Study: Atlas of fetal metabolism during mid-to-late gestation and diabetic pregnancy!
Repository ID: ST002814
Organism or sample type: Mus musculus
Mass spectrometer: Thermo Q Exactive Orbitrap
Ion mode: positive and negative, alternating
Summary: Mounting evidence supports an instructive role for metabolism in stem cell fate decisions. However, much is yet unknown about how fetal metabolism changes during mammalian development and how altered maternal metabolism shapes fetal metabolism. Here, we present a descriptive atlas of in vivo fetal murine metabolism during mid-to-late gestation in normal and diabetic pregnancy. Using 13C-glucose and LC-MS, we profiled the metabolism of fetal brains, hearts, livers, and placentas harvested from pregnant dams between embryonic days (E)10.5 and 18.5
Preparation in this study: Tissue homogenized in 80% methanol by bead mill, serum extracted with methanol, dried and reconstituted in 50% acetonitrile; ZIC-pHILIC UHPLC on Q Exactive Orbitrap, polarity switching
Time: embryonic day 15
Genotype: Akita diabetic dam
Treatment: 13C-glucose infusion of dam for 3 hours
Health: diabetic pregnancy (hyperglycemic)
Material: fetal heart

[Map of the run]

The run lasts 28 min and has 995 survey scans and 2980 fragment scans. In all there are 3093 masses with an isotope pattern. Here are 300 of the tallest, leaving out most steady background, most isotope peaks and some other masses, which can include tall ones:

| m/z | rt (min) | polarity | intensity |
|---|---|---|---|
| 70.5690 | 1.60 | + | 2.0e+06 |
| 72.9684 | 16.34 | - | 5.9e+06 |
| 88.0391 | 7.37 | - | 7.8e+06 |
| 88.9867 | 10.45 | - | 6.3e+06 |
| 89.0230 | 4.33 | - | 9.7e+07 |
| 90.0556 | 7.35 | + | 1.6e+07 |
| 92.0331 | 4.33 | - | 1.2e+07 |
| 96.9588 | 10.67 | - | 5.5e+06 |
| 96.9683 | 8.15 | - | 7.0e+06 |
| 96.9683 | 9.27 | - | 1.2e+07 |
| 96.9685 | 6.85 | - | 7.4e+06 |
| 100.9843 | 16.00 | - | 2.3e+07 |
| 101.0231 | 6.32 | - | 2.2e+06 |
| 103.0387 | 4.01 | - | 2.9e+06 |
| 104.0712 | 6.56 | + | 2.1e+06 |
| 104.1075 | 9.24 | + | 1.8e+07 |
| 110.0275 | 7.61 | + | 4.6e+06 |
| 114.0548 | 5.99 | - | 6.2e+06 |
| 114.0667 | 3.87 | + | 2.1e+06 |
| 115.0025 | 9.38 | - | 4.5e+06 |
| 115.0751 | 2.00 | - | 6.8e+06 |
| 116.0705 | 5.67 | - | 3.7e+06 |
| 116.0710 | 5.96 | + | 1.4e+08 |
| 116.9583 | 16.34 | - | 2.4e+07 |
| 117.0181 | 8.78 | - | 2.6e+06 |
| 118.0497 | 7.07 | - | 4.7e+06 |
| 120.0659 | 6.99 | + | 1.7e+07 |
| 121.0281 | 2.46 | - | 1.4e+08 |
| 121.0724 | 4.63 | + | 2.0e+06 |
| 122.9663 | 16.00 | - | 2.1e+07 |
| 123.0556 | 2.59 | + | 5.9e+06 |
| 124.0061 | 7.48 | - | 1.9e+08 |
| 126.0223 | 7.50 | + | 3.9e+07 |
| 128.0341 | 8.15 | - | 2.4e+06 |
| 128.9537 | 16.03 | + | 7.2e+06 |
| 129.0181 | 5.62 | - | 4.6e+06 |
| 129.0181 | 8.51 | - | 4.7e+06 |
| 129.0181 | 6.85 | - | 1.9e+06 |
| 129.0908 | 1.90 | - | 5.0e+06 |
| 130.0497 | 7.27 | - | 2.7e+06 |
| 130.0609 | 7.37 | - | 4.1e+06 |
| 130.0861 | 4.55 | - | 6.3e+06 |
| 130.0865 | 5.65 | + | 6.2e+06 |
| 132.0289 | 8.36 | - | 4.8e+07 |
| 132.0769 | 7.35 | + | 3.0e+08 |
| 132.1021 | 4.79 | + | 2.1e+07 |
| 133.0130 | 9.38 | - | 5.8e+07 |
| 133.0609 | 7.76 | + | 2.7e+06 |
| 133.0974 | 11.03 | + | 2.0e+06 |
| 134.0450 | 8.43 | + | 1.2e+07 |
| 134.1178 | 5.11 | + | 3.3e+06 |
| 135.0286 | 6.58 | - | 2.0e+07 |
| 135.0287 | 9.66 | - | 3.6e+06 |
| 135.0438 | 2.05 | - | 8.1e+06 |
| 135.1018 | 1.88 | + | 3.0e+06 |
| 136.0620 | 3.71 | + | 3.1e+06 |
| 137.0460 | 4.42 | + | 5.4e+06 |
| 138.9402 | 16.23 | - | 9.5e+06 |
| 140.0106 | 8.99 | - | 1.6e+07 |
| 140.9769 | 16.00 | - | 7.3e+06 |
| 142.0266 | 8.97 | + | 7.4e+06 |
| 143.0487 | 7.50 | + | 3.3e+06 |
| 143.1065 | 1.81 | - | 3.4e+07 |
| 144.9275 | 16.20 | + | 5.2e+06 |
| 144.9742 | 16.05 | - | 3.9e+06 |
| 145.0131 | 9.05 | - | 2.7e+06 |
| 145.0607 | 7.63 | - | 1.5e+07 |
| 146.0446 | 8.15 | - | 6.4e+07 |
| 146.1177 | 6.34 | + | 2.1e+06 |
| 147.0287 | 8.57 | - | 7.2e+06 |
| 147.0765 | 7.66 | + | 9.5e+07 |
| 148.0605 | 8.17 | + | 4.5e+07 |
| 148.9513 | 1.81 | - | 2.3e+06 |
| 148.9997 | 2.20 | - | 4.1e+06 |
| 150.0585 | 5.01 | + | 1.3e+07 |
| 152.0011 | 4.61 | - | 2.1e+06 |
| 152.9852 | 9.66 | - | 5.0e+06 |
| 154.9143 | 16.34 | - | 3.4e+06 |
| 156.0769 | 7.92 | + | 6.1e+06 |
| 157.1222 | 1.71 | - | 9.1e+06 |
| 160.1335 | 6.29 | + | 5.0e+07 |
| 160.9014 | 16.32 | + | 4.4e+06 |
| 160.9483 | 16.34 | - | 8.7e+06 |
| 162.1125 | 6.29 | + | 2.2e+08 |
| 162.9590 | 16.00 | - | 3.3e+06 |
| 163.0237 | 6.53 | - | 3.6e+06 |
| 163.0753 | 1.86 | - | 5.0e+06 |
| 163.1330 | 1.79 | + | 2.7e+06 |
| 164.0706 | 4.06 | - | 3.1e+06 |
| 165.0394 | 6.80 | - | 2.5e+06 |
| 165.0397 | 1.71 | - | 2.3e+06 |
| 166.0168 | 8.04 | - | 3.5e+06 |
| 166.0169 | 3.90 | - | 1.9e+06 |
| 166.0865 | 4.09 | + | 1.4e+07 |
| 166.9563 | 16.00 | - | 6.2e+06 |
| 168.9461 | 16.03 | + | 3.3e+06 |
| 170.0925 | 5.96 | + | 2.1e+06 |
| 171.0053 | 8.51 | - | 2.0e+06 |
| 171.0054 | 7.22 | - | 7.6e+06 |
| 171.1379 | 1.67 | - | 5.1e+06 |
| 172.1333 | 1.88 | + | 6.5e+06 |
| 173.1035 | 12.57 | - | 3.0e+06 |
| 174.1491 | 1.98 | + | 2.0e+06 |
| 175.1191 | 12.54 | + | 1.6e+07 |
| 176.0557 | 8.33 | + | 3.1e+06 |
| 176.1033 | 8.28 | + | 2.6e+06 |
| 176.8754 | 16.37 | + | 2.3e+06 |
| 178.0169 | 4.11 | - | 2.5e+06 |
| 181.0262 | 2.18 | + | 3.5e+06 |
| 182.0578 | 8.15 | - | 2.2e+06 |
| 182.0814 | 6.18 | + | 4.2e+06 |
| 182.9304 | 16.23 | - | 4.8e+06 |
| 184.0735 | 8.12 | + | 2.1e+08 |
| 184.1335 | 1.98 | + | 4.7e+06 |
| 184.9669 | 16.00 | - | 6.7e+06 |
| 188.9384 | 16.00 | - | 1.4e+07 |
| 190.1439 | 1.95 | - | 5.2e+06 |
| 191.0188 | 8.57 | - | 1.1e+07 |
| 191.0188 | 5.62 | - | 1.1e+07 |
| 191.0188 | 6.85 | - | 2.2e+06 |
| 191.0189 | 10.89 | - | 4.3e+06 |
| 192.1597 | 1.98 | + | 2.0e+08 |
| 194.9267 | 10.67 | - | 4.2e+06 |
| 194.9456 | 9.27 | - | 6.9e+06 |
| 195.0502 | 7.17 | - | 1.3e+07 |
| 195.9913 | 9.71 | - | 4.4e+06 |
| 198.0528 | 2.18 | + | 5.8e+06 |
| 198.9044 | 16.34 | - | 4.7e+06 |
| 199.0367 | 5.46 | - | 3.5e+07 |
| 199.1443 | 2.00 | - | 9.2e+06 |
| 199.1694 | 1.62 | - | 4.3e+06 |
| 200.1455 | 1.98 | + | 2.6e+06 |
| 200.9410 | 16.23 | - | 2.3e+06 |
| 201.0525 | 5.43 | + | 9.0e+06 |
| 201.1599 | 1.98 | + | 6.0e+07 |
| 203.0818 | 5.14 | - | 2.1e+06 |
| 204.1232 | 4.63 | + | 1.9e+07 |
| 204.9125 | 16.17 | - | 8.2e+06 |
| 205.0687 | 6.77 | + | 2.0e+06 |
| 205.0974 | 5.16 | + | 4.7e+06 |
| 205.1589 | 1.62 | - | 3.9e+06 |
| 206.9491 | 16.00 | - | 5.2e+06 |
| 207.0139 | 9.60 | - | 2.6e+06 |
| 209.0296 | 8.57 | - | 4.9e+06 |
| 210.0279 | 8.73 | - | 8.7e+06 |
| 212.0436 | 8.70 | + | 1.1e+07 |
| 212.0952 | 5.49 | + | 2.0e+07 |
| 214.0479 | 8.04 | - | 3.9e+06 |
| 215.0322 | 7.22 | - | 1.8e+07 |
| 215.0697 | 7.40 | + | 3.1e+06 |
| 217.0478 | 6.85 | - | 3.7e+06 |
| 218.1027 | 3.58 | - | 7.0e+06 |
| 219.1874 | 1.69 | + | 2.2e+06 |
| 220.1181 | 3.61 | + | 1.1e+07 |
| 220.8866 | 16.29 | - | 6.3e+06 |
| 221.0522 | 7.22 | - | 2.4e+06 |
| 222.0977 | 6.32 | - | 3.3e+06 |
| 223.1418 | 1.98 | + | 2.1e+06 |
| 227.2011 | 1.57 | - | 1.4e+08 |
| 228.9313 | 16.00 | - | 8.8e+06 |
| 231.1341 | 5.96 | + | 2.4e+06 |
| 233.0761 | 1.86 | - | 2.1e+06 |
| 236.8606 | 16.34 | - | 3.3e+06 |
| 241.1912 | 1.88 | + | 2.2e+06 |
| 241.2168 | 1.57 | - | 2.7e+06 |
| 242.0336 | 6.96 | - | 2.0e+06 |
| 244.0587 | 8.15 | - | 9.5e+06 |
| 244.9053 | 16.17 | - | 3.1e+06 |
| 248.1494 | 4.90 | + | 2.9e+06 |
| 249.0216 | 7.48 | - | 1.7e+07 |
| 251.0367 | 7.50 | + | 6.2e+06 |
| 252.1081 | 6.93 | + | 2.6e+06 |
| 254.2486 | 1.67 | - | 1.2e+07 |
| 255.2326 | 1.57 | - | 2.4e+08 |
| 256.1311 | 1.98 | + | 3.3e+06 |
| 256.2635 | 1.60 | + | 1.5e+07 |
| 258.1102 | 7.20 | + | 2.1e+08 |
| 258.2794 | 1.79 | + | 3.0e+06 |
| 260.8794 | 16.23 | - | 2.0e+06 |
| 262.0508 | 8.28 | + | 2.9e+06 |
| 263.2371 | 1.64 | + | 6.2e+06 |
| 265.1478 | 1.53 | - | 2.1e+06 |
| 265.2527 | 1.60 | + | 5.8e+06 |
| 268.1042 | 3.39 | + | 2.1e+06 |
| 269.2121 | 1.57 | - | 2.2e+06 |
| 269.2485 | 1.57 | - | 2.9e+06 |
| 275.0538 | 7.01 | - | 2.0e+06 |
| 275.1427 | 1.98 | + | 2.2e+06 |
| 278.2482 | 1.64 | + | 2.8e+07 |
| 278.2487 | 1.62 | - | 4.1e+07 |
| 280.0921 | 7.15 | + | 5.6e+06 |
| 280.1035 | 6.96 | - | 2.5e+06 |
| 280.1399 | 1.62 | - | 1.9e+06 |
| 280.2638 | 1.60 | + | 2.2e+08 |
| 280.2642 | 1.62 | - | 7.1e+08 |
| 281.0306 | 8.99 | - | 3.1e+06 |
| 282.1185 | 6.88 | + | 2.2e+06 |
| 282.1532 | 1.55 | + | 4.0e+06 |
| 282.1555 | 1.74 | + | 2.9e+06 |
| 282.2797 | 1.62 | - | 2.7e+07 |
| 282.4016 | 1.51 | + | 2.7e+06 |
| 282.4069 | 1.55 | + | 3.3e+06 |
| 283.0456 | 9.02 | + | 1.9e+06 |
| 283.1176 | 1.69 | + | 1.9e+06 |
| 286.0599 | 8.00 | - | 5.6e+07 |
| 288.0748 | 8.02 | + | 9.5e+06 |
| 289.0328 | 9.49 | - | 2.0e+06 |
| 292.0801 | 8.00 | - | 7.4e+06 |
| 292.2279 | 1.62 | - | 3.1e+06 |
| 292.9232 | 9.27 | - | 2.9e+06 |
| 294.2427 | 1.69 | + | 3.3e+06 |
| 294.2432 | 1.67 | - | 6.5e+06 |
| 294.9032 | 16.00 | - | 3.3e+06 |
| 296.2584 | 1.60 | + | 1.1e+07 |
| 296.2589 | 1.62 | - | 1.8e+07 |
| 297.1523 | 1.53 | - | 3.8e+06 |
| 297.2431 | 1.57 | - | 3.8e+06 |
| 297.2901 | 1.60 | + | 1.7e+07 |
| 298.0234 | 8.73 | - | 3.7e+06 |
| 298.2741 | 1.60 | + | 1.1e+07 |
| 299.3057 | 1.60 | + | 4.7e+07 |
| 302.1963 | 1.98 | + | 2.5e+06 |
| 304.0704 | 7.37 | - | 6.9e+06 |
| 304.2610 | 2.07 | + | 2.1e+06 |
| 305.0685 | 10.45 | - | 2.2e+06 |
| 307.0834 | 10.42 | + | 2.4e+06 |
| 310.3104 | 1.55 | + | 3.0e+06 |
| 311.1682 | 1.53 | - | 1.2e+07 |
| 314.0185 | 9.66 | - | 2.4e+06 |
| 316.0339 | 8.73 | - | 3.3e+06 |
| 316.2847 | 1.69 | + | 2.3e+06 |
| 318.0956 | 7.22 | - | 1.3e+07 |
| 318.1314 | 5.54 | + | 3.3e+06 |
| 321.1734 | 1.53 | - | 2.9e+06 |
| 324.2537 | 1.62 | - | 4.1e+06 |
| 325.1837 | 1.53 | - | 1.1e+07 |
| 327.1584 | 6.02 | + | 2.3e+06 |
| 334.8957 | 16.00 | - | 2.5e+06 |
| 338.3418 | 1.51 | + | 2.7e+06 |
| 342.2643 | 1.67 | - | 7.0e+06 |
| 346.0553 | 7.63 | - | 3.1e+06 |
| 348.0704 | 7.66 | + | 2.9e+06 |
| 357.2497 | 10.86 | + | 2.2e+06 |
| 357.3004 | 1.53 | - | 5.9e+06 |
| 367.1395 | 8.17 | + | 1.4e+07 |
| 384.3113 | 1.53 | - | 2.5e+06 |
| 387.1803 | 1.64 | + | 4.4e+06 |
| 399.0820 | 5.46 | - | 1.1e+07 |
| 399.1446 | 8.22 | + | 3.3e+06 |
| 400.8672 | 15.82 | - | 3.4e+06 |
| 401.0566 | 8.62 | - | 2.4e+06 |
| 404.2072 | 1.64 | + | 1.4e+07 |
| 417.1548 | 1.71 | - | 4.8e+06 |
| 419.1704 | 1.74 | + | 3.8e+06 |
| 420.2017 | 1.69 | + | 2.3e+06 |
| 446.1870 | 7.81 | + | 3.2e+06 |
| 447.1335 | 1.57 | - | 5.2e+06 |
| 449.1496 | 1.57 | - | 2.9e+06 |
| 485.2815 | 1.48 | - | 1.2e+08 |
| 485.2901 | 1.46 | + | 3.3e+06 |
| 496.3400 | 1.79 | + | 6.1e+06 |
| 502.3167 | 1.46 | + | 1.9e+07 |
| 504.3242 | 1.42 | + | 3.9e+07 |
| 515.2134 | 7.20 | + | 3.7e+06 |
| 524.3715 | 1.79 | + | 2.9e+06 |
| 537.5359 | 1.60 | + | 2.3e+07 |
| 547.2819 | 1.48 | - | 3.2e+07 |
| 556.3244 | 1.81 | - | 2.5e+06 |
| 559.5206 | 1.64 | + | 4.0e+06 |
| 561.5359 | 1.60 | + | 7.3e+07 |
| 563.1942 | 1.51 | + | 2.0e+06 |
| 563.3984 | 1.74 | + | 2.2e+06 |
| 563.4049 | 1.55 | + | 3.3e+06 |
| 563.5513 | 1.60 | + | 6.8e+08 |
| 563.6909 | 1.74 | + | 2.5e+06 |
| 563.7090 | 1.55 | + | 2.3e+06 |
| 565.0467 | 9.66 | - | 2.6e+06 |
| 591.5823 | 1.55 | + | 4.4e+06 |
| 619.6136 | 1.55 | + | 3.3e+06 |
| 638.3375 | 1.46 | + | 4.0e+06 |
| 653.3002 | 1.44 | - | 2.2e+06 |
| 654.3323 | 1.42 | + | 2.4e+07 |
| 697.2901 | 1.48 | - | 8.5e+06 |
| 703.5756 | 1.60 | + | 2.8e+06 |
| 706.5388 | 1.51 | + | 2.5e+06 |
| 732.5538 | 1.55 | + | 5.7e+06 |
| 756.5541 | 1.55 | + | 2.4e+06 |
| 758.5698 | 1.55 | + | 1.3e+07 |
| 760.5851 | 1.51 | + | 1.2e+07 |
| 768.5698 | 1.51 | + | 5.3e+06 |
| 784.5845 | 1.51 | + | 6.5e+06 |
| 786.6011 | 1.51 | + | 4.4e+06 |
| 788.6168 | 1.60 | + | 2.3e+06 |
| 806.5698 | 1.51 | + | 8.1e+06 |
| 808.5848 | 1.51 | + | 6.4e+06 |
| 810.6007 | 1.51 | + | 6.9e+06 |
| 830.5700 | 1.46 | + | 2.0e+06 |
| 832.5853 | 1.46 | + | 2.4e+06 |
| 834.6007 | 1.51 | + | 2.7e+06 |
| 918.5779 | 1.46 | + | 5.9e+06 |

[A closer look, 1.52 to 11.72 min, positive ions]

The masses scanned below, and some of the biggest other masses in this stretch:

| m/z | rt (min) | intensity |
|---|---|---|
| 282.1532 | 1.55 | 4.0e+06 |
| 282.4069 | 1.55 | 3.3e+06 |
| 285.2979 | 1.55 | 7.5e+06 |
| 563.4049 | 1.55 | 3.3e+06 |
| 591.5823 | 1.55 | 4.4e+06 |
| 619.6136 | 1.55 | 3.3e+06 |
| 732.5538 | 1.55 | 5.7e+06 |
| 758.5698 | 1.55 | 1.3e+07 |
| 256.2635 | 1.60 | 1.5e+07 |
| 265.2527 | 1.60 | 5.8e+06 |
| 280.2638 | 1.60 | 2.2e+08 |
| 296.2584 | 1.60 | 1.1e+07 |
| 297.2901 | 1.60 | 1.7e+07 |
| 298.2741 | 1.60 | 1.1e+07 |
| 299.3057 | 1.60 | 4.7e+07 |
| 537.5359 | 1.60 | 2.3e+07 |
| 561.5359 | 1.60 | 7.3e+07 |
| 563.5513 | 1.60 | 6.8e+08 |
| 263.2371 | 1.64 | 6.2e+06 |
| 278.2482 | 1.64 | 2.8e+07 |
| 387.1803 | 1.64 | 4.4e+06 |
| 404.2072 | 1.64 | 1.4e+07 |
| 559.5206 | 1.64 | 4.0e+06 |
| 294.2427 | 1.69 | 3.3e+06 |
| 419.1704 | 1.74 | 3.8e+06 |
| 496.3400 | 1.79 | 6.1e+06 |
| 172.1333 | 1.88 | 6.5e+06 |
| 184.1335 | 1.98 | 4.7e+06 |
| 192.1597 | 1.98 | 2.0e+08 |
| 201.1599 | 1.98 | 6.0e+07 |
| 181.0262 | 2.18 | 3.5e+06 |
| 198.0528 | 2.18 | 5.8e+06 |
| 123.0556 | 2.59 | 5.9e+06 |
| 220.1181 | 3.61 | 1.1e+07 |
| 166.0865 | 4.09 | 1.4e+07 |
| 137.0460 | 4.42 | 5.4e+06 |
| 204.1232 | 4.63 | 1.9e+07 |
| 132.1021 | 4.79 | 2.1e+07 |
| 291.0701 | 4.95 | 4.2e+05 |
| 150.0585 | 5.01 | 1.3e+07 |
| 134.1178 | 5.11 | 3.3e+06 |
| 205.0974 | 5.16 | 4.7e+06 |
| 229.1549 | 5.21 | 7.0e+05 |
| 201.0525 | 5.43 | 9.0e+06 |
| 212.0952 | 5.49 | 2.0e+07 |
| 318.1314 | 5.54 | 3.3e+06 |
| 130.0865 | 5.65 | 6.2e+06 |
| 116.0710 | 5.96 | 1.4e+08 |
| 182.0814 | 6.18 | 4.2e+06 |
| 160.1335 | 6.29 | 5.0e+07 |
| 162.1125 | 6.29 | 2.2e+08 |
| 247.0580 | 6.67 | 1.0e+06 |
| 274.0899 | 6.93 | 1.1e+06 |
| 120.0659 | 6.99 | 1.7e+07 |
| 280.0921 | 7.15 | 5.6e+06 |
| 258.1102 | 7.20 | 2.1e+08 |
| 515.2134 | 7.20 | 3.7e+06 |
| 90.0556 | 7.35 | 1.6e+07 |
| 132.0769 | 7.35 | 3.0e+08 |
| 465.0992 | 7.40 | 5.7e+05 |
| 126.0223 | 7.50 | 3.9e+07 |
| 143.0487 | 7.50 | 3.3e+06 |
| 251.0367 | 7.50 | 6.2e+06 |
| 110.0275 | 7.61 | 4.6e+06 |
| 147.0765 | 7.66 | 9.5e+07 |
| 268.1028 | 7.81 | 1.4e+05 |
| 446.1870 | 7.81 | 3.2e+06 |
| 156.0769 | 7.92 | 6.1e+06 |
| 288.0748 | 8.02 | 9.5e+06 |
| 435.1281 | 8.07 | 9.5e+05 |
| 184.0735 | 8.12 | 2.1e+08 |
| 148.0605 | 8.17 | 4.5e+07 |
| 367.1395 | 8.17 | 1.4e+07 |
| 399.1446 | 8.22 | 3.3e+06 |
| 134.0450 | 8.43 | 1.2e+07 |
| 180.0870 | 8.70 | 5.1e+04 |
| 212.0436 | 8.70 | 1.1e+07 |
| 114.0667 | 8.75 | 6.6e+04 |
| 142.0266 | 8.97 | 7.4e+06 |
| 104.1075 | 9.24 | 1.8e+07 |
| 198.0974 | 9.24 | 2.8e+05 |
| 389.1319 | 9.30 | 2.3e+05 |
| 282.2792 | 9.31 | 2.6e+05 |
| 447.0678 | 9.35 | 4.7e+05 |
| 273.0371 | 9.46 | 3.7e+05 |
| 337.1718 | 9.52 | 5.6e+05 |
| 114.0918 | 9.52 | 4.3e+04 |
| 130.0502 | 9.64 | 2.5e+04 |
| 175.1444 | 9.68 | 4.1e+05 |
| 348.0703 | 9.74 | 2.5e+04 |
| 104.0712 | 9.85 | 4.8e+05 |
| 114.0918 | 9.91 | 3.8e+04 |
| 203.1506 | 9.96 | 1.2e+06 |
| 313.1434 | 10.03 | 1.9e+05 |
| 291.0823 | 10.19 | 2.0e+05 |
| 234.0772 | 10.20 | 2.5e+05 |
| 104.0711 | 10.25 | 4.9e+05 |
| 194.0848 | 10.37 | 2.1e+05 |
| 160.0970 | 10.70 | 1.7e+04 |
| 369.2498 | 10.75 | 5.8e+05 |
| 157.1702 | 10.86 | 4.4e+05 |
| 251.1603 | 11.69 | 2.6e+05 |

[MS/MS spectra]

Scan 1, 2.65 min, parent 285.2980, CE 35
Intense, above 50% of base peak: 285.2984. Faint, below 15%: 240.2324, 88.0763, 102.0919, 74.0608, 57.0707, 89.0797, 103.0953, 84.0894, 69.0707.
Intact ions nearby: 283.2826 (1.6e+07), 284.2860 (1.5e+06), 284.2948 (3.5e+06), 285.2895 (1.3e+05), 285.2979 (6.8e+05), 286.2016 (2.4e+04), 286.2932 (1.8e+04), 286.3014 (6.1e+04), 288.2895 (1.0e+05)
Fragments with one fitting formula: 74.0608 C3H8NO+, 69.0707 C5H9+, 57.0707 C4H9+. No confident formula. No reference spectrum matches.

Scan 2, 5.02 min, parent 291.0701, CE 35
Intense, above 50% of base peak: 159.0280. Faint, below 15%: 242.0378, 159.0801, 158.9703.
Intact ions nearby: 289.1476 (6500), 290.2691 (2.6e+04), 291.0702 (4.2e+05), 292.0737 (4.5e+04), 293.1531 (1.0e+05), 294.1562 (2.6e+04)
Best ion formula, uncertain: C10H12N4NaO5+.
Peak formulas, by exact mass:
159.0280 = C5H4N4NaO+ (loss of C5H8O4)
Chance of each structure for C10H12N4O5 [M+Na]+:
Inosine, O=c1nc[nH]c2c1ncn2C1OC(CO)C(O)C1O: 0.38
something else: 0.62

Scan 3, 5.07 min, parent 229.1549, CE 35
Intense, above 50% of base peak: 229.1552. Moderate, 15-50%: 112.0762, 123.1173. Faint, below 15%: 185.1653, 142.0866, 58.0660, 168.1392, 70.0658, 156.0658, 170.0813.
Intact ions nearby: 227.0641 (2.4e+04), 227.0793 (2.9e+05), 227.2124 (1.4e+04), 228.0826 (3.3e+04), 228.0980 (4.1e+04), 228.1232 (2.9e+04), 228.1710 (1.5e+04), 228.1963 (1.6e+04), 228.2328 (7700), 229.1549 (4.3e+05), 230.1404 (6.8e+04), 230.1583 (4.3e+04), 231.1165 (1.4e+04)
[M+H]+ of C11H20N2O3; best candidate, uncertain: CC1(C)CC(NC(=O)C(=O)O)CC(C)(C)N1.
Peak formulas, by exact mass:
229.1552 = C11H21N2O3+ precursor
185.1653 = C10H21N2O+ (loss of CO2)
170.0813 = C8H12NO3+ (loss of C3H9N)
168.1392 = C10H18NO+ (loss of CH3NO2)
156.0658 = C7H10NO3+ (loss of C4H11N)
142.0866 = C7H12NO2+ (loss of C4H9NO)
123.1173 = C9H15+ (loss of C2H6N2O3)
112.0762 = C6H10NO+ (loss of C5H11NO2)
70.0658 = C4H8N+ (loss of C7H13NO3)
58.0660 = C3H8N+ (loss of C8H13NO3)
Chance of each structure for C11H20N2O3 [M+H]+:
CC1(C)CC(NC(=O)C(=O)O)CC(C)(C)N1: 0.55
something else: 0.45

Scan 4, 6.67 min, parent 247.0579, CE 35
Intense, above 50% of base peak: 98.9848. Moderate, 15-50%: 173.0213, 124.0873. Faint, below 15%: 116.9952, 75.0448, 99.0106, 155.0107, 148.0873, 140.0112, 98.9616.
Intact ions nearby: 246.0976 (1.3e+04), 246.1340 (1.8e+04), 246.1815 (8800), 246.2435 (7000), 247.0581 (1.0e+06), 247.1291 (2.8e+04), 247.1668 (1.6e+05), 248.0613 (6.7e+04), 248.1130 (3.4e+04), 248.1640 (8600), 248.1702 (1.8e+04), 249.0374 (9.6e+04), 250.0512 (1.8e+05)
Likely glycero-3-phospho-(1'-glycerol), O=P(O)(OCC(O)CO)OCC(O)CO (C6H15O8P, [M+H]+).
Peak formulas, by exact mass:
173.0213 = C3H10O6P+ (loss of C3H6O2)
98.9848 = H4O4P+ (loss of C6H12O4)
Chance of each structure for C6H15O8P [M+H]+:
glycero-3-phospho-(1'-glycerol), O=P(O)(OCC(O)CO)OCC(O)CO: 0.71
O=P(O)(OCC(O)CO)OC(CO)CO: 0.04
something else: 0.25

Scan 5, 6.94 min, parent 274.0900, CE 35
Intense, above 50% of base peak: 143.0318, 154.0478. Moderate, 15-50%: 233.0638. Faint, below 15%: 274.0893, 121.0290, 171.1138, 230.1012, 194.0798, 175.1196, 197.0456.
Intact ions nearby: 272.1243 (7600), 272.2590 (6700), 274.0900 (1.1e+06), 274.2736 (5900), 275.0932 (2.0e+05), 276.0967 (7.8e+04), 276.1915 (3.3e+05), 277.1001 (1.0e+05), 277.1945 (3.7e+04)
Likely CC(NC(C=O)C(O)C(O)C(O)CO)C(=O)O (C9H17NO7, [M+Na]+).
Peak formulas, by exact mass:
274.0893 = C9H17NNaO7+ precursor
233.0638 = C7H14NaO7+ (loss of C2H3N)
154.0478 = C5H9NNaO3+ (loss of C4H8O4)
143.0318 = C4H8NaO4+ (loss of C5H9NO3)
121.0290 = C7H5O2+
Chance of each structure for C9H17NO7 [M+Na]+:
CC(NC(C=O)C(O)C(O)C(O)CO)C(=O)O: 0.79
CC(NC1C(O)OC(CO)C(O)C1O)C(=O)O (in silico): 0.03
something else: 0.18

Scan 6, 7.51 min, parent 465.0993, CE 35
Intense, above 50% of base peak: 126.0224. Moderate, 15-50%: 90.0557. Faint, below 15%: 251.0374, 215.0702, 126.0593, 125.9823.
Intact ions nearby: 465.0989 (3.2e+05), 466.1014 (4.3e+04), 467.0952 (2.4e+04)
Fragments with one fitting formula: 90.0557 C3H8NO2+. Candidate ion formulas, none certain: C13H23N4NaO11P+, score 0.48; C19H22N4O6PS+, score 0.40. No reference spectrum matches.

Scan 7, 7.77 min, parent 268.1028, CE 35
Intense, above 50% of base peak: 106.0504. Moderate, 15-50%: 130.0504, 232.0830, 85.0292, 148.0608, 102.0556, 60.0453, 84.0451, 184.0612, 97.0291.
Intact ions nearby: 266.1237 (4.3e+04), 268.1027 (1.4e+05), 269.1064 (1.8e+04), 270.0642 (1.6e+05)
[M+H]+ of C9H17NO8; best candidate, uncertain: O=C(O)C(CO)NC1OC(CO)C(O)C(O)C1O.
Peak formulas, by exact mass:
232.0830 = C9H14NO6+ (loss of 2 H2O)
184.0612 = C8H10NO4+
148.0608 = C5H10NO4+ (loss of C4H8O4)
130.0504 = C5H8NO3+ (loss of C4H10O5)
106.0504 = C3H8NO3+ (loss of C6H10O5)
102.0556 = C4H8NO2+ (loss of C5H10O6)
97.0291 = C5H5O2+
85.0292 = C4H5O2+ (loss of C5H13NO6)
84.0451 = C4H6NO+ (loss of C5H12O7)
60.0453 = C2H6NO+
Chance of each structure for C9H17NO8 [M+H]+:
O=C(O)C(CO)NC1OC(CO)C(O)C(O)C1O: 0.61
O-(alpha-mannosyl)-serine, NC(COC1OC(CO)C(O)C(O)C1O)C(=O)O: 0.06
N-(1-Deoxy-1-fructosyl)serine, O=C(O)C(CO)NCC1(O)OC(CO)C(O)C1O: 0.03
something else: 0.30

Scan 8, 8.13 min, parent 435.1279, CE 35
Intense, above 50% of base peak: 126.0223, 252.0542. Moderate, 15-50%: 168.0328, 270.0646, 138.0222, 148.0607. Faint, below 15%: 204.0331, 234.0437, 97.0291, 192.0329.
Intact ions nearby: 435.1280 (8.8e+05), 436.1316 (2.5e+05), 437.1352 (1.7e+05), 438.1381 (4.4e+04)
Fragments with one fitting formula: 97.0291 C5H5O2+. Candidate ion formulas, none certain: C15H24N4O9P+, score 0.40. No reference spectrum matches.

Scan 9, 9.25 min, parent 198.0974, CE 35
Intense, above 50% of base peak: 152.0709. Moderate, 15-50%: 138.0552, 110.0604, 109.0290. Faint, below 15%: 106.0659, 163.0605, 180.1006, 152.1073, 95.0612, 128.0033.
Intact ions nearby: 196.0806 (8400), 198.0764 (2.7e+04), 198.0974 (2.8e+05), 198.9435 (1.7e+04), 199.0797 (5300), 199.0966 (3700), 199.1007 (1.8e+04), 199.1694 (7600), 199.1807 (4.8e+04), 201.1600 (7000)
Composition C6H16NO6+; not identified further. This scan alone may not settle the call. Much of the strong signal is not assigned to this ion.

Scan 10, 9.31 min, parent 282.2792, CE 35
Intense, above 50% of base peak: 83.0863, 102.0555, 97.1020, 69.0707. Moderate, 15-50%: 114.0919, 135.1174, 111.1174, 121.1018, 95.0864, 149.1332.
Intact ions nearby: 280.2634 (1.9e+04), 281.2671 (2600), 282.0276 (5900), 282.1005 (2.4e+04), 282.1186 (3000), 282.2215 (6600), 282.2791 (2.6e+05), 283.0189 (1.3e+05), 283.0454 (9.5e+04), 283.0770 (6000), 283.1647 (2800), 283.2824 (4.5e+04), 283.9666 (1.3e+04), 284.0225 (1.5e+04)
Likely formula C18H35NO ([M+H]+, ion C18H36NO+).
Peak formulas, by exact mass:
149.1332 = C11H17+
135.1174 = C10H15+
121.1018 = C9H13+
114.0919 = C6H12NO+ (loss of C12H24)
111.1174 = C8H15+ (loss of C10H21NO)
97.1020 = C7H13+ (loss of C11H23NO)
95.0864 = C7H11+ (loss of C11H25NO)
83.0863 = C6H11+ (loss of C12H25NO)
69.0707 = C5H9+

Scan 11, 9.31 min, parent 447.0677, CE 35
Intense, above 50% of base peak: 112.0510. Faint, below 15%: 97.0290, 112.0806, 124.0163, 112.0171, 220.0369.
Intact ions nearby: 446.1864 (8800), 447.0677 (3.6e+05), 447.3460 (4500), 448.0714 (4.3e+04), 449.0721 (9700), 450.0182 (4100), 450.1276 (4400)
Likely Cdp-ethanolamine, NCCOP(=O)(O)OP(=O)(O)OCC1OC(n2ccc(N)nc2=O)C(O)C1O or a close isomer (C11H20N4O11P2, [M+H]+).
Peak formulas, by exact mass:
112.0510 = C4H6N3O+
97.0290 = C5H5O2+
Chance of each structure for C11H20N4O11P2 [M+H]+:
Cdp-ethanolamine, NCCOP(=O)(O)OP(=O)(O)OCC1OC(n2ccc(N)nc2=O)C(O)C1O: 0.50
NCCOP(=O)(OCC1OC(n2ccc(N)nc2=O)C(O)C1O)OP(=O)(O)O: 0.04
something else: 0.46

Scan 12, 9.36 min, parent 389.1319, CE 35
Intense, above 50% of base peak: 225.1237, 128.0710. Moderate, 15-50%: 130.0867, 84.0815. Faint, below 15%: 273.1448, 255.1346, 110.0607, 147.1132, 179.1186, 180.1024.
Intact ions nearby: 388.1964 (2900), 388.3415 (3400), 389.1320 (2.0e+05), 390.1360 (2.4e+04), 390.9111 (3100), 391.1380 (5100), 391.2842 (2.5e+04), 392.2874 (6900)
Likely formula C12H25N2O10P ([M+H]+, ion C12H26N2O10P+).
Peak formulas, by exact mass:
225.1237 = C11H17N2O3+
180.1024 = C10H14NO2+
179.1186 = C10H15N2O+
147.1132 = C6H15N2O2+
130.0867 = C6H12NO2+
128.0710 = C6H10NO2+
110.0607 = C6H8NO+
84.0815 = C5H10N+

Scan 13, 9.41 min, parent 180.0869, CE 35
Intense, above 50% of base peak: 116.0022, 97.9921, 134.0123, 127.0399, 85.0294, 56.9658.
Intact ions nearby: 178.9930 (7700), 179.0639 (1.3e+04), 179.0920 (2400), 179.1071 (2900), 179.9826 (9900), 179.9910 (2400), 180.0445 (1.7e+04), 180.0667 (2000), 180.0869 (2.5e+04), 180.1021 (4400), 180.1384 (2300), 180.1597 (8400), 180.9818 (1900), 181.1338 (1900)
Best ion formula, uncertain: C6H14NO5+. Much of the strong signal is not assigned to this ion. The spectrum may be mixed.

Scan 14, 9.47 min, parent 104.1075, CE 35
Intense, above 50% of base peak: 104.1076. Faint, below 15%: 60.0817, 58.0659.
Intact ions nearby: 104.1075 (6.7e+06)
Best ion formula, uncertain: C5H14NO+.
Peak formulas, by exact mass:
104.1076 = C5H14NO+ precursor
60.0817 = C3H10N+ (loss of C2H4O)
58.0659 = C3H8N+ (loss of C2H6O)

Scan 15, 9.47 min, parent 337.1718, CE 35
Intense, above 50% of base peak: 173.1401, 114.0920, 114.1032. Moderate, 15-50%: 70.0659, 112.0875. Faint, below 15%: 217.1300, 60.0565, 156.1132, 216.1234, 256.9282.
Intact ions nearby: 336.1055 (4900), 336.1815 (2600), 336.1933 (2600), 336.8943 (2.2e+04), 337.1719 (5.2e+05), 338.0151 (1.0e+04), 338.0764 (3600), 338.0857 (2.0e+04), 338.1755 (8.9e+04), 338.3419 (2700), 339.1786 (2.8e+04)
Best ion formula, uncertain: C12H25N4O7+.
Peak formulas, by exact mass:
217.1300 = C8H17N4O3+ (loss of C4H8O4)
216.1234 = C10H18NO4+ (loss of C2H7N3O3)
173.1401 = C7H17N4O+ (loss of C5H8O6)
156.1132 = C7H14N3O+ (loss of C5H11NO6)
114.1032 = C5H12N3+
114.0920 = C6H12NO+
112.0875 = C5H10N3+
70.0659 = C4H8N+

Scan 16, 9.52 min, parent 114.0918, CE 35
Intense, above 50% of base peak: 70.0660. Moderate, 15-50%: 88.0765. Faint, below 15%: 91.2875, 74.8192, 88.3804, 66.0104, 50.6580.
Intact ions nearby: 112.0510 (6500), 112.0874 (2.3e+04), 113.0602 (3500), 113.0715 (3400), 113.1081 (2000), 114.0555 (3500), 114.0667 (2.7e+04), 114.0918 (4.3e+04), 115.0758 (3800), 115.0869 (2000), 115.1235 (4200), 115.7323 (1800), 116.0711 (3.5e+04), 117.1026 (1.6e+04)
Likely formula C6H11NO ([M+H]+, ion C6H12NO+).
Peak formulas, by exact mass:
88.0765 = C4H10NO+ (loss of C2H2)
70.0660 = C4H8N+ (loss of C2H4O)
Chance of each structure for C6H11NO [M+H]+:
2,4,5-trimethyl-2,5-dihydro-1,3-oxazole, CC1=NC(C)OC1C: 0.26
something else: 0.74

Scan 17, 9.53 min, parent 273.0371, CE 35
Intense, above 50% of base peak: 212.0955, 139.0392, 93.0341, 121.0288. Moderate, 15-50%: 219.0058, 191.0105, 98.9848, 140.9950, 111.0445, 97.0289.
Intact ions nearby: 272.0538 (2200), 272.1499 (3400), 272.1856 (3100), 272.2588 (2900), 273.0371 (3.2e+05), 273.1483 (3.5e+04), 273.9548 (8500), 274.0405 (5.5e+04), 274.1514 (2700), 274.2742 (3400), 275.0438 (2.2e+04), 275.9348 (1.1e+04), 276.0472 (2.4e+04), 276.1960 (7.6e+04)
Likely formula C7H13O9P ([M+H]+, ion C7H14O9P+).
Peak formulas, by exact mass:
219.0058 = C7H8O6P+ (loss of 3 H2O)
191.0105 = C6H8O5P+
140.9950 = C2H6O5P+ (loss of C5H8O4)
139.0392 = C7H7O3+
121.0288 = C7H5O2+
111.0445 = C6H7O2+
98.9848 = H4O4P+ (loss of C7H10O5)
97.0289 = C5H5O2+
93.0341 = C6H5O+
Chance of each structure:
C=C(C(=O)O)C(O)C(O)C(O)COP(=O)(O)O as [M+H]+ (in silico): 0.07
Sedoheptulose 7-phosphate, O=C(CO)C(O)C(O)C(O)C(O)COP(=O)(O)O as [M+H-H2O]+: 0.03
something else: 0.90

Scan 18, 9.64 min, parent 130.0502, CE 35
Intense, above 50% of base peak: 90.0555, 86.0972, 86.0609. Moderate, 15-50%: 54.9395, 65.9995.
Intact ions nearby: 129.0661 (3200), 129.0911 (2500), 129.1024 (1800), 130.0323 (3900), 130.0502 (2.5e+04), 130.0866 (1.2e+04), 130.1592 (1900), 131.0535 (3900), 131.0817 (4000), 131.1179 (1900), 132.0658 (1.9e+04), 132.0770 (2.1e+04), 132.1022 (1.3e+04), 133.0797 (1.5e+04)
Composition C5H8NO3+; not identified further. This scan alone may not settle the call.
Peak formulas, by exact mass:
86.0609 = C4H8NO+ (loss of CO2)
Chance of each structure for C5H7NO3 [M+H]+:
dimethadione, CC1(C)OC(=O)N=C1O: 0.32
1-Pyrroline-4-hydroxy-2-carboxylate, O=C(O)C1=NCC(O)C1: 0.03
something else: 0.65

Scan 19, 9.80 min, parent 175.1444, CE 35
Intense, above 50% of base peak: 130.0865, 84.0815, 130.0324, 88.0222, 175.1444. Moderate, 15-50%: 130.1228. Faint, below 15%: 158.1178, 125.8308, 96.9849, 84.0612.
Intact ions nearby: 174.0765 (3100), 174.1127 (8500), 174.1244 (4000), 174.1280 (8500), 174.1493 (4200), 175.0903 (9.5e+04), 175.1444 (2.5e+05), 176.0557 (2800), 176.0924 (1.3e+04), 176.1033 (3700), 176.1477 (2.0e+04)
Best ion formula, uncertain: C8H19N2O2+. This ion alone may not settle the call.
Peak formulas, by exact mass:
175.1444 = C8H19N2O2+ precursor
158.1178 = C8H16NO2+ (loss of NH3)
130.1228 = C7H16NO+ (loss of CH3NO)
130.0865 = C6H12NO2+ (loss of C2H7N)
84.0815 = C5H10N+ (loss of C3H9NO2)

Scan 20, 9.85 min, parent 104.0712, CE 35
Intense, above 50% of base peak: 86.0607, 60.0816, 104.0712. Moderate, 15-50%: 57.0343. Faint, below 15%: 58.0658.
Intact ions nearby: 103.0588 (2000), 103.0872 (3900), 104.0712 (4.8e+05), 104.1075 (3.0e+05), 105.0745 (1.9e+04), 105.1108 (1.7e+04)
Likely 3-aminoisobutanoic acid, CC(CN)C(=O)O (C4H9NO2, [M+H]+). Likely class: Carboxylic acids and derivatives.
Peak formulas, by exact mass:
104.0712 = C4H10NO2+ precursor
86.0607 = C4H8NO+ (loss of H2O)
60.0816 = C3H10N+ (loss of CO2)
58.0658 = C3H8N+ (loss of CH2O2)
57.0343 = C3H5O+ (loss of CH5NO)
Chance of each structure for C4H9NO2 [M+H]+:
3-aminoisobutanoic acid, CC(CN)C(=O)O: 0.73
something else: 0.27

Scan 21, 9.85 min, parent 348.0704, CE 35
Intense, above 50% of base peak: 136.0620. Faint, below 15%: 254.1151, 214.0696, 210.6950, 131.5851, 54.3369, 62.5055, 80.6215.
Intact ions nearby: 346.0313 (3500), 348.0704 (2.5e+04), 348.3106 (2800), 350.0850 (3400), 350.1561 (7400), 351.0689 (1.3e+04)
Likely formula C10H14N5O7P ([M+H]+, ion C10H15N5O7P+).
Peak formulas, by exact mass:
136.0620 = C5H6N5+
Chance of each structure for C10H14N5O7P [M+H]+:
2'-Adenylic acid, Nc1ncnc2c1ncn2C1OC(CO)C(O)C1OP(=O)(O)O: 0.26
adenosine 5'-monophosphate, Nc1ncnc2c1ncn2C1OC(COP(=O)(O)O)C(O)C1O: 0.04
3'-AMP, Nc1ncnc2c1ncn2C1OC(CO)C(OP(=O)(O)O)C1O: 0.03
something else: 0.67

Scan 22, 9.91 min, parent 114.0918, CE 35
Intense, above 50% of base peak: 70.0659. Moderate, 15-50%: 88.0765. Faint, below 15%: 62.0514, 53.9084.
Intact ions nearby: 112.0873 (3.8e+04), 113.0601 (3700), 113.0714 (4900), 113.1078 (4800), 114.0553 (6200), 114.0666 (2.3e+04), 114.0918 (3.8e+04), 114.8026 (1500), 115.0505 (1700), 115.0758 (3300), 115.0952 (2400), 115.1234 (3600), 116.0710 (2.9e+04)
Best ion formula, uncertain: C6H12NO+.
Peak formulas, by exact mass:
88.0765 = C4H10NO+ (loss of C2H2)
70.0659 = C4H8N+ (loss of C2H4O)

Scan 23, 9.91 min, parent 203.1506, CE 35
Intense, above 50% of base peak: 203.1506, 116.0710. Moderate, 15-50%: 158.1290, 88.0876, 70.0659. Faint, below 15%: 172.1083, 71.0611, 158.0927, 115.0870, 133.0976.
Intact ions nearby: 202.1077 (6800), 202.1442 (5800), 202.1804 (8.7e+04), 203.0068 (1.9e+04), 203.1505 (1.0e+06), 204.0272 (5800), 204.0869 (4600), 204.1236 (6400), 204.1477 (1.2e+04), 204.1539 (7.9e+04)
[M+H]+ of C8H18N4O2; best candidate, uncertain: Symmetric dimethylarginine, CN=C(NC)NCCCC(N)C(=O)O.
Peak formulas, by exact mass:
203.1506 = C8H19N4O2+ precursor
172.1083 = C7H14N3O2+ (loss of CH5N)
158.1290 = C7H16N3O+ (loss of CH3NO)
158.0927 = C6H12N3O2+ (loss of C2H7N)
133.0976 = C5H13N2O2+ (loss of C3H6N2)
116.0710 = C5H10NO2+ (loss of C3H9N3)
115.0870 = C5H11N2O+ (loss of C3H8N2O)
88.0876 = C3H10N3+ (loss of C5H9NO2)
71.0611 = C3H7N2+ (loss of C5H12N2O2)
70.0659 = C4H8N+ (loss of C4H11N3O2)
Chance of each structure for C8H18N4O2 [M+H]+:
Symmetric dimethylarginine, CN=C(NC)NCCCC(N)C(=O)O: 0.53
N,N-dimethylarginine, [H]N=C(NCCCC(N)C(=O)O)N(C)C: 0.12
something else: 0.35

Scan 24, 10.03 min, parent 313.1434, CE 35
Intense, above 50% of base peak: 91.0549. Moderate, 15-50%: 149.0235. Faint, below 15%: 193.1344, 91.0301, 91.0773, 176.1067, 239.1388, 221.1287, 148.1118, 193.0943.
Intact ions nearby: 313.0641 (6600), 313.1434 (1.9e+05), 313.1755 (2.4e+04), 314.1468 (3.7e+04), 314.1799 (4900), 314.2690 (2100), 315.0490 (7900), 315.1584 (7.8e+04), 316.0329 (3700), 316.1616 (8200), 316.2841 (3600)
Likely Benzyl butyl phthalate, CCCCOC(=O)c1ccccc1C(=O)OCc1ccccc1 or a close isomer (C19H20O4, [M+H]+).
Peak formulas, by exact mass:
149.0235 = C8H5O3+ (loss of C11H16O)
91.0549 = C7H7+

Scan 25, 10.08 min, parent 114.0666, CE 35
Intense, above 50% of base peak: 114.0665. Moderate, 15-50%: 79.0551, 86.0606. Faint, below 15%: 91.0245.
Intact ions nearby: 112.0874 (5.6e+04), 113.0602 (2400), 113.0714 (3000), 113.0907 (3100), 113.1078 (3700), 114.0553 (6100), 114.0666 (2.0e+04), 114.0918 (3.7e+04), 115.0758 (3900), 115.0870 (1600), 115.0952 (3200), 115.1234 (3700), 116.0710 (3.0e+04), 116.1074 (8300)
Composition C4H8N3O+; not identified further. This scan alone may not settle the call. The spectrum may be mixed.

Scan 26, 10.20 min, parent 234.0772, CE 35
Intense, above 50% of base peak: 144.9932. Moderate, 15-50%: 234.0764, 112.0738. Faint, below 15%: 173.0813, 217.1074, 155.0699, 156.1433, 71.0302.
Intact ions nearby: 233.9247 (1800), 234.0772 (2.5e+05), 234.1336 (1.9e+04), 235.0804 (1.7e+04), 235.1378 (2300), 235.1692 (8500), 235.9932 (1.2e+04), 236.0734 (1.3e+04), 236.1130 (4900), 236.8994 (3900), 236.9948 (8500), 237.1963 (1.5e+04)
[M+Na]+ of C7H17NO4S; best candidate, uncertain: C[N+](C)(CCO)CCCS(=O)(=O)[O-]. Likely class: Organic sulfonic acids and derivatives.
Peak formulas, by exact mass:
234.0764 = C7H17NNaO4S+ precursor
144.9932 = C3H6NaO3S+ (loss of C4H11NO)
112.0738 = C4H11NNaO+ (loss of C3H6O3S)
Chance of each structure for C7H17NO4S [M+Na]+:
C[N+](C)(CCO)CCCS(=O)(=O)[O-]: 0.59
something else: 0.41

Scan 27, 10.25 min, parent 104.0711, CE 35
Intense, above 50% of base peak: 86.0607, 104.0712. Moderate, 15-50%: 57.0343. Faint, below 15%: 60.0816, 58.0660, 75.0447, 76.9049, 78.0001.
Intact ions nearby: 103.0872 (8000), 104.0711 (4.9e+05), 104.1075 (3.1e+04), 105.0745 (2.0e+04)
[M+H]+ of C4H9NO2; best candidate, uncertain: 3-aminoisobutanoic acid, CC(CN)C(=O)O.
Peak formulas, by exact mass:
104.0712 = C4H10NO2+ precursor
86.0607 = C4H8NO+ (loss of H2O)
75.0447 = C3H7O2+ (loss of CH3N)
60.0816 = C3H10N+ (loss of CO2)
58.0660 = C3H8N+ (loss of CH2O2)
57.0343 = C3H5O+ (loss of CH5NO)
Chance of each structure for C4H9NO2 [M+H]+:
3-aminoisobutanoic acid, CC(CN)C(=O)O: 0.62
something else: 0.38

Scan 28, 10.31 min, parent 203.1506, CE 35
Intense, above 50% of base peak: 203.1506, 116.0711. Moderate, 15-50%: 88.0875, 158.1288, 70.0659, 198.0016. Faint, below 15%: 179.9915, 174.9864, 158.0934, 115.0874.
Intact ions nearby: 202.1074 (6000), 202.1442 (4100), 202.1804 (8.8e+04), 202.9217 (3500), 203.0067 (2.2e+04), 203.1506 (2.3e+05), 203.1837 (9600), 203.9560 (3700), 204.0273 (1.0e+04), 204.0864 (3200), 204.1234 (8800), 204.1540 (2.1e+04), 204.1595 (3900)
[M+H]+ of C8H18N4O2; best candidate, uncertain: Symmetric dimethylarginine, CN=C(NC)NCCCC(N)C(=O)O.
Peak formulas, by exact mass:
203.1506 = C8H19N4O2+ precursor
158.1288 = C7H16N3O+ (loss of CH3NO)
158.0934 = C6H12N3O2+ (loss of C2H7N)
116.0711 = C5H10NO2+ (loss of C3H9N3)
115.0874 = C5H11N2O+ (loss of C3H8N2O)
88.0875 = C3H10N3+ (loss of C5H9NO2)
70.0659 = C4H8N+ (loss of C4H11N3O2)
Chance of each structure for C8H18N4O2 [M+H]+:
Symmetric dimethylarginine, CN=C(NC)NCCCC(N)C(=O)O: 0.52
N,N-dimethylarginine, [H]N=C(NCCCC(N)C(=O)O)N(C)C: 0.12
something else: 0.36

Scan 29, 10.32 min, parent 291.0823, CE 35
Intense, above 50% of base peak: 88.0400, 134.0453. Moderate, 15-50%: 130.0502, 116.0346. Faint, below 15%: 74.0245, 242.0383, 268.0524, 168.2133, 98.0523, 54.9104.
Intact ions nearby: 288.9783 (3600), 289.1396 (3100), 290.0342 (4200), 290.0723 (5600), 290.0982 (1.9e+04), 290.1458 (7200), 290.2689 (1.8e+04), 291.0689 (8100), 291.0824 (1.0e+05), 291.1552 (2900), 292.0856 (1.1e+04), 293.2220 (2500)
Best ion formula, uncertain: C10H15N2O8+. This ion alone may not settle the call.
Peak formulas, by exact mass:
134.0453 = C4H8NO4+ (loss of C6H7NO4)
130.0502 = C5H8NO3+ (loss of C5H7NO5)
116.0346 = C4H6NO3+ (loss of C6H9NO5)
88.0400 = C3H6NO2+
74.0245 = C2H4NO2+

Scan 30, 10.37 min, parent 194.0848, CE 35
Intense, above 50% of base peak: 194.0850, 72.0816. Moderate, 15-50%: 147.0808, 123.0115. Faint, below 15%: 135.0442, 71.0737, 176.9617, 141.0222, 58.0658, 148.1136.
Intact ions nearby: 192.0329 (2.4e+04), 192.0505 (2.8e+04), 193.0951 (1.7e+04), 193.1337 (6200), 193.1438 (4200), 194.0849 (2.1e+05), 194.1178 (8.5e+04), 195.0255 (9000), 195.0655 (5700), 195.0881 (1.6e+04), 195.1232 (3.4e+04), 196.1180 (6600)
Best ion formula, uncertain: C7H16NO3S+.
Peak formulas, by exact mass:
194.0850 = C7H16NO3S+ precursor
123.0115 = C3H7O3S+ (loss of C4H9N)
72.0816 = C4H10N+ (loss of C3H6O3S)
58.0658 = C3H8N+ (loss of C4H8O3S)

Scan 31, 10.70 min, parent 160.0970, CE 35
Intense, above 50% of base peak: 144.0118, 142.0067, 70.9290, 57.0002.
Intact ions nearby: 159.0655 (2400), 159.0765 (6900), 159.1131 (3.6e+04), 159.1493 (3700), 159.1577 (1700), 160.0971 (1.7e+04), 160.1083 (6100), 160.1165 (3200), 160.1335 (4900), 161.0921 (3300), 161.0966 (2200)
Best ion formula, uncertain: C7H14NO3+. Much of the strong signal is not assigned to this ion.

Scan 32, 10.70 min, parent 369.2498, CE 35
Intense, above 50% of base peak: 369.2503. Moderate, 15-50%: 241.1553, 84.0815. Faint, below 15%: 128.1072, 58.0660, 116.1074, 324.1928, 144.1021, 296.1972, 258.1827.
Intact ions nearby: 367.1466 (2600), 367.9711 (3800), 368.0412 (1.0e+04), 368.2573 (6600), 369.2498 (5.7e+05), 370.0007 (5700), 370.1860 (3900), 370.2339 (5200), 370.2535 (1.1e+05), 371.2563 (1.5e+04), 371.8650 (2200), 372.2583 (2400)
Best ion formula, uncertain: C18H33N4O4+.
Peak formulas, by exact mass:
369.2503 = C18H33N4O4+ precursor
324.1928 = C16H26N3O4+ (loss of C2H7N)
296.1972 = C15H26N3O3+ (loss of C3H7NO)
258.1827 = C12H24N3O3+ (loss of C6H9NO)
241.1553 = C12H21N2O3+ (loss of C6H12N2O)
144.1021 = C7H14NO2+
128.1072 = C7H14NO+
116.1074 = C6H14NO+
84.0815 = C5H10N+
58.0660 = C3H8N+

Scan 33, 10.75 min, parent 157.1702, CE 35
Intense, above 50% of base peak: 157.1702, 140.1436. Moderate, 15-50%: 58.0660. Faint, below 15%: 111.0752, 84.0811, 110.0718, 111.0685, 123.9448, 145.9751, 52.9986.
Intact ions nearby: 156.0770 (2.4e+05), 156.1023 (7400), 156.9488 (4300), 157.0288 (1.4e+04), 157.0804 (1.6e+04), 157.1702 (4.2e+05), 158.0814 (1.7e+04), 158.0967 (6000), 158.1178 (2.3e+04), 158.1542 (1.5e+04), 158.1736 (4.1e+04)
[M+H]+ of C9H20N2; best candidate, uncertain: 4-Amino-2,2,6,6-tetramethylpyridine, CC1(C)CC(N)CC(C)(C)N1. Likely class: Piperidines.
Peak formulas, by exact mass:
157.1702 = C9H21N2+ precursor
140.1436 = C9H18N+ (loss of NH3)
58.0660 = C3H8N+ (loss of C6H13N)
Chance of each structure for C9H20N2 [M+H]+:
4-Amino-2,2,6,6-tetramethylpyridine, CC1(C)CC(N)CC(C)(C)N1: 0.63
something else: 0.37

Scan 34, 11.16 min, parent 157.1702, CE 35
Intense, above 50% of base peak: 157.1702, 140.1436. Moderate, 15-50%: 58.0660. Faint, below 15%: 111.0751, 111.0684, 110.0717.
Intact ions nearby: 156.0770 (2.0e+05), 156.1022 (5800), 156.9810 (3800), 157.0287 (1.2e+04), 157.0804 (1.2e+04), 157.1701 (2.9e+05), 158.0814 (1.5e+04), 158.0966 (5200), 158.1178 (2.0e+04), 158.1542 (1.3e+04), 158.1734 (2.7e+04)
Composition C9H21N2+; not identified further.
Peak formulas, by exact mass:
157.1702 = C9H21N2+ precursor
140.1436 = C9H18N+ (loss of NH3)
58.0660 = C3H8N+ (loss of C6H13N)

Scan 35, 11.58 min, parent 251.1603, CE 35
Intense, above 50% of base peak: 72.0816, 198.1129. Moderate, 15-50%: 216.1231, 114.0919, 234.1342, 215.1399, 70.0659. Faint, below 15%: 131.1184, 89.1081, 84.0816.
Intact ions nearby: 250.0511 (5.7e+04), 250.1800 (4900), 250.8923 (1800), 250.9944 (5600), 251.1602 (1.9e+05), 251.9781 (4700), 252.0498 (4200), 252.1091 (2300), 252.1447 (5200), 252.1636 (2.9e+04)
Likely formula C10H22N2O5 ([M+H]+, ion C10H23N2O5+). Likely class: Organooxygen compounds.
Peak formulas, by exact mass:
234.1342 = C10H20NO5+ (loss of NH3)
216.1231 = C10H18NO4+ (loss of H2O + NH3)
215.1399 = C10H19N2O3+ (loss of 2 H2O)
198.1129 = C10H16NO3+ (loss of 2 H2O + NH3)
131.1184 = C6H15N2O+ (loss of C4H8O4)
114.0919 = C6H12NO+ (loss of C4H11NO4)
89.1081 = C4H13N2+ (loss of C6H10O5)
84.0816 = C5H10N+ (loss of C5H13NO5)
72.0816 = C4H10N+ (loss of C6H13NO5)
70.0659 = C4H8N+ (loss of C6H15NO5)
Chance of each structure for C10H22N2O5 [M+H]+:
NCCCCNCC(=O)C(O)C(O)C(O)CO (in silico): 0.05
NCCCCNC1C(O)OC(CO)C(O)C1O (in silico): 0.04
NCCCCNCC1(O)OC(CO)C(O)C1O (in silico): 0.04
NCCCCNC(C=O)C(O)C(O)C(O)CO (in silico): 0.03
something else: 0.84

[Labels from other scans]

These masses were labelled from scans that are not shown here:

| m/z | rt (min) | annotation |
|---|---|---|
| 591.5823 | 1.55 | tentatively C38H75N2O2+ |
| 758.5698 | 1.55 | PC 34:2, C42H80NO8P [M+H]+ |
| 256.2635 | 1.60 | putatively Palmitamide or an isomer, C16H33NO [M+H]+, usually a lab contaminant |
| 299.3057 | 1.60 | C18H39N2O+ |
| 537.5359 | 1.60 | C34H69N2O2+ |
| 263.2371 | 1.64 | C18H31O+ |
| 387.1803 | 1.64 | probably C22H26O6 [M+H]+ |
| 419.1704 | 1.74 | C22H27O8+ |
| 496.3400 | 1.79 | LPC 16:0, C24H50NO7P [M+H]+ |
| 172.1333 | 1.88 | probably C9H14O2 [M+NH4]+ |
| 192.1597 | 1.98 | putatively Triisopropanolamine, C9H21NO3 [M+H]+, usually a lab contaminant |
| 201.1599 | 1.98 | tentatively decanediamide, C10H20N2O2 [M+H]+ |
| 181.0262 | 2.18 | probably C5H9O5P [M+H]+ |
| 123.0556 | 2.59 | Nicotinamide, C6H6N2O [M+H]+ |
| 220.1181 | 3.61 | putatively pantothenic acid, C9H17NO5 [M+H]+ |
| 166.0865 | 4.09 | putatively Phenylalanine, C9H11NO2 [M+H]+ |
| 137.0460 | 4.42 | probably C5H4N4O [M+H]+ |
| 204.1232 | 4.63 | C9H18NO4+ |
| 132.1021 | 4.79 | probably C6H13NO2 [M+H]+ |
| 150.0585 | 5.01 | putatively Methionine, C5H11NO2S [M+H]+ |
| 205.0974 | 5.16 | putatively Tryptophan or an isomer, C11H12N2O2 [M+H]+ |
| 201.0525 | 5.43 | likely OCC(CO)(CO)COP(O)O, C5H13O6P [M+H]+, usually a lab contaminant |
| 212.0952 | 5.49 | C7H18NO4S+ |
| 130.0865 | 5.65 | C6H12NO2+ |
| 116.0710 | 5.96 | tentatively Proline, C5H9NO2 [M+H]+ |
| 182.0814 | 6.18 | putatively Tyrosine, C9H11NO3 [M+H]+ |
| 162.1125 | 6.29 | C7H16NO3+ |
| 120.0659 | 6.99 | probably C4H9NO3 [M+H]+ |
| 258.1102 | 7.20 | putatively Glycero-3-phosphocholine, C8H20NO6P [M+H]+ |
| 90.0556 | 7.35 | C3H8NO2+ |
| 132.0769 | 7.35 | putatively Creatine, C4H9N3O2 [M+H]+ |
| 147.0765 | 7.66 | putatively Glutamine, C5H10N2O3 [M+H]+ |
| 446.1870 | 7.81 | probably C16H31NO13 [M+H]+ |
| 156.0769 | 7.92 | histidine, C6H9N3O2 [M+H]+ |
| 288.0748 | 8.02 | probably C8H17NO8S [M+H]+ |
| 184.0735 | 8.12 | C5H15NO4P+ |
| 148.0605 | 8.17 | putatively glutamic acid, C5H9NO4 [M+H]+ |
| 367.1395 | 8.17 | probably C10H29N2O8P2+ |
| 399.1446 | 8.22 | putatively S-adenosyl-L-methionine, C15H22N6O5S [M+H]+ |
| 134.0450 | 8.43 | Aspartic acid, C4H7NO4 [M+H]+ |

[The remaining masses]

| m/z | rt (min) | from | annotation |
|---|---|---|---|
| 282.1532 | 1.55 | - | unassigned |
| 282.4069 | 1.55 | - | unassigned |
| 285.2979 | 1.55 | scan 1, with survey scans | probably an isotope peak of 284.2946 |
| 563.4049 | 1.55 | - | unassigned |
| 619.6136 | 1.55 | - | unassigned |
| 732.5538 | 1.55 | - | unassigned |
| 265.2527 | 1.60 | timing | probably [M+H-NH3]+ of the molecule that gives 299.3057 (C18H35NO) |
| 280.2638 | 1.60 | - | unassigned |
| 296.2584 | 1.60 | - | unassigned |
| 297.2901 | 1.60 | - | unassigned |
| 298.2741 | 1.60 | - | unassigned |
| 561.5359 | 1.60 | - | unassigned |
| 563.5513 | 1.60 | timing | probably [2M+H]+ of the molecule that gives 299.3057 (C18H35NO) |
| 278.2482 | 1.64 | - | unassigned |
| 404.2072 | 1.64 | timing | probably [M+NH4]+ of the molecule that gives 387.1803 (C22H26O6) |
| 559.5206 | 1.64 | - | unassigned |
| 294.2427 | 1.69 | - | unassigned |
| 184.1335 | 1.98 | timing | probably [M+H-NH3]+ of the molecule that gives 201.1599 (tentatively decanediamide) |
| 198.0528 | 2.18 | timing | probably [M+NH4]+ of the molecule that gives 181.0262 (C5H9O5P) |
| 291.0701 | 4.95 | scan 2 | tentatively C10H12N4NaO5+ |
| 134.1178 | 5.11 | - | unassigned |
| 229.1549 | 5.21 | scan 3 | tentatively CC1(C)CC(NC(=O)C(=O)O)CC(C)(C)N1, C11H20N2O3 [M+H]+, usually a lab contaminant |
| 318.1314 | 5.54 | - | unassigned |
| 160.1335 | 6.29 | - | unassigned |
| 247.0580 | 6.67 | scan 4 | likely glycero-3-phospho-(1'-glycerol), C6H15O8P [M+H]+ |
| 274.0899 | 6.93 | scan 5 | likely CC(NC(C=O)C(O)C(O)C(O)CO)C(=O)O, C9H17NO7 [M+Na]+ |
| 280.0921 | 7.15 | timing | probably [M+Na]+ of the molecule that gives 258.1102 (putatively Glycero-3-phosphocholine) |
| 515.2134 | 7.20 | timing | probably [2M+H]+ of the molecule that gives 258.1102 (putatively Glycero-3-phosphocholine) |
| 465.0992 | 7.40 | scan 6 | unassigned |
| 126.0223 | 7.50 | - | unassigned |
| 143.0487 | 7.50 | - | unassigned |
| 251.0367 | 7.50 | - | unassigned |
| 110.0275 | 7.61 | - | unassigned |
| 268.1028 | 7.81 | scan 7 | tentatively O=C(O)C(CO)NC1OC(CO)C(O)C(O)C1O, C9H17NO8 [M+H]+ |
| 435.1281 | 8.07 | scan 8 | unassigned |
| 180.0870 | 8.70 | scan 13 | tentatively C6H14NO5+ (the spectrum may be mixed) |
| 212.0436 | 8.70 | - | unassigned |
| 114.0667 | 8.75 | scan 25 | probably C4H8N3O+ (the spectrum may be mixed) |
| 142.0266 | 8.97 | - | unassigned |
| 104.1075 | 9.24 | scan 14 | tentatively C5H14NO+ |
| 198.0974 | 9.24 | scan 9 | probably C6H16NO6+ (the spectrum may be mixed) |
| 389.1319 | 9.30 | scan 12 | probably C12H25N2O10P [M+H]+ |
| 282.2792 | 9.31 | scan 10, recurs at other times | probably C18H35NO [M+H]+ (perhaps background, or a peak's tail) |
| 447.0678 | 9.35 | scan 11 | likely Cdp-ethanolamine or an isomer, C11H20N4O11P2 [M+H]+ |
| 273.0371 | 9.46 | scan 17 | probably C7H13O9P [M+H]+ |
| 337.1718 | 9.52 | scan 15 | tentatively C12H25N4O7+ |
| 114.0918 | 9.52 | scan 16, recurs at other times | probably C6H11NO [M+H]+ (perhaps background, or a peak's tail) |
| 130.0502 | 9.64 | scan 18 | probably C5H8NO3+ |
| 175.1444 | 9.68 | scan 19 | tentatively C8H19N2O2+ |
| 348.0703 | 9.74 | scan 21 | probably C10H14N5O7P [M+H]+ |
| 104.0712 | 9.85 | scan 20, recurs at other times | likely 3-aminoisobutanoic acid, C4H9NO2 [M+H]+ (perhaps background, or a peak's tail) |
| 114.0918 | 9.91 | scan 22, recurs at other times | tentatively C6H12NO+ (perhaps background, or a peak's tail) |
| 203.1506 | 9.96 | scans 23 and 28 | tentatively Symmetric dimethylarginine, C8H18N4O2 [M+H]+ |
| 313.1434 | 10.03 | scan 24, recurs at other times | likely Benzyl butyl phthalate or an isomer, C19H20O4 [M+H]+, usually a lab contaminant (perhaps background, or a peak's tail) |
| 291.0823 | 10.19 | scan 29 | tentatively C10H15N2O8+ |
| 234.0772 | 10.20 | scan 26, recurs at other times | tentatively C[N+](C)(CCO)CCCS(=O)(=O)[O-], C7H17NO4S [M+Na]+, usually a lab contaminant (perhaps background, or a peak's tail) |
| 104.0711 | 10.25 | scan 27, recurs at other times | tentatively 3-aminoisobutanoic acid, C4H9NO2 [M+H]+ (perhaps background, or a peak's tail) |
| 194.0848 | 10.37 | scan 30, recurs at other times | tentatively C7H16NO3S+ (perhaps background, or a peak's tail) |
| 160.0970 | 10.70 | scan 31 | tentatively C7H14NO3+ (the spectrum may be mixed) |
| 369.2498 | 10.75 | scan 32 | tentatively C18H33N4O4+ |
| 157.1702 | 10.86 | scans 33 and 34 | tentatively 4-Amino-2,2,6,6-tetramethylpyridine, C9H20N2 [M+H]+, usually a lab contaminant |
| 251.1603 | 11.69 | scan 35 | probably C10H22N2O5 [M+H]+ |

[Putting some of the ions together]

- At 1.60 min, 3 masses probably come from one molecule, C18H35NO: 299.3057 [M+NH4]+, 563.5513 [2M+H]+ and 265.2527 [M+H-NH3]+.
- At 1.64 min, 2 masses probably come from one molecule, C22H26O6: 387.1803 [M+H]+ and 404.2072 [M+NH4]+.
- At 1.98 min, 2 masses probably come from one molecule, tentatively decanediamide (C10H20N2O2): 201.1599 [M+H]+ and 184.1335 [M+H-NH3]+.
- At 2.18 min, 2 masses probably come from one molecule, C5H9O5P: 181.0262 [M+H]+ and 198.0528 [M+NH4]+.
- At 7.20 min, 3 masses probably come from one molecule, putatively Glycero-3-phosphocholine (C8H20NO6P): 258.1102 [M+H]+, 280.0921 [M+Na]+ and 515.2134 [2M+H]+.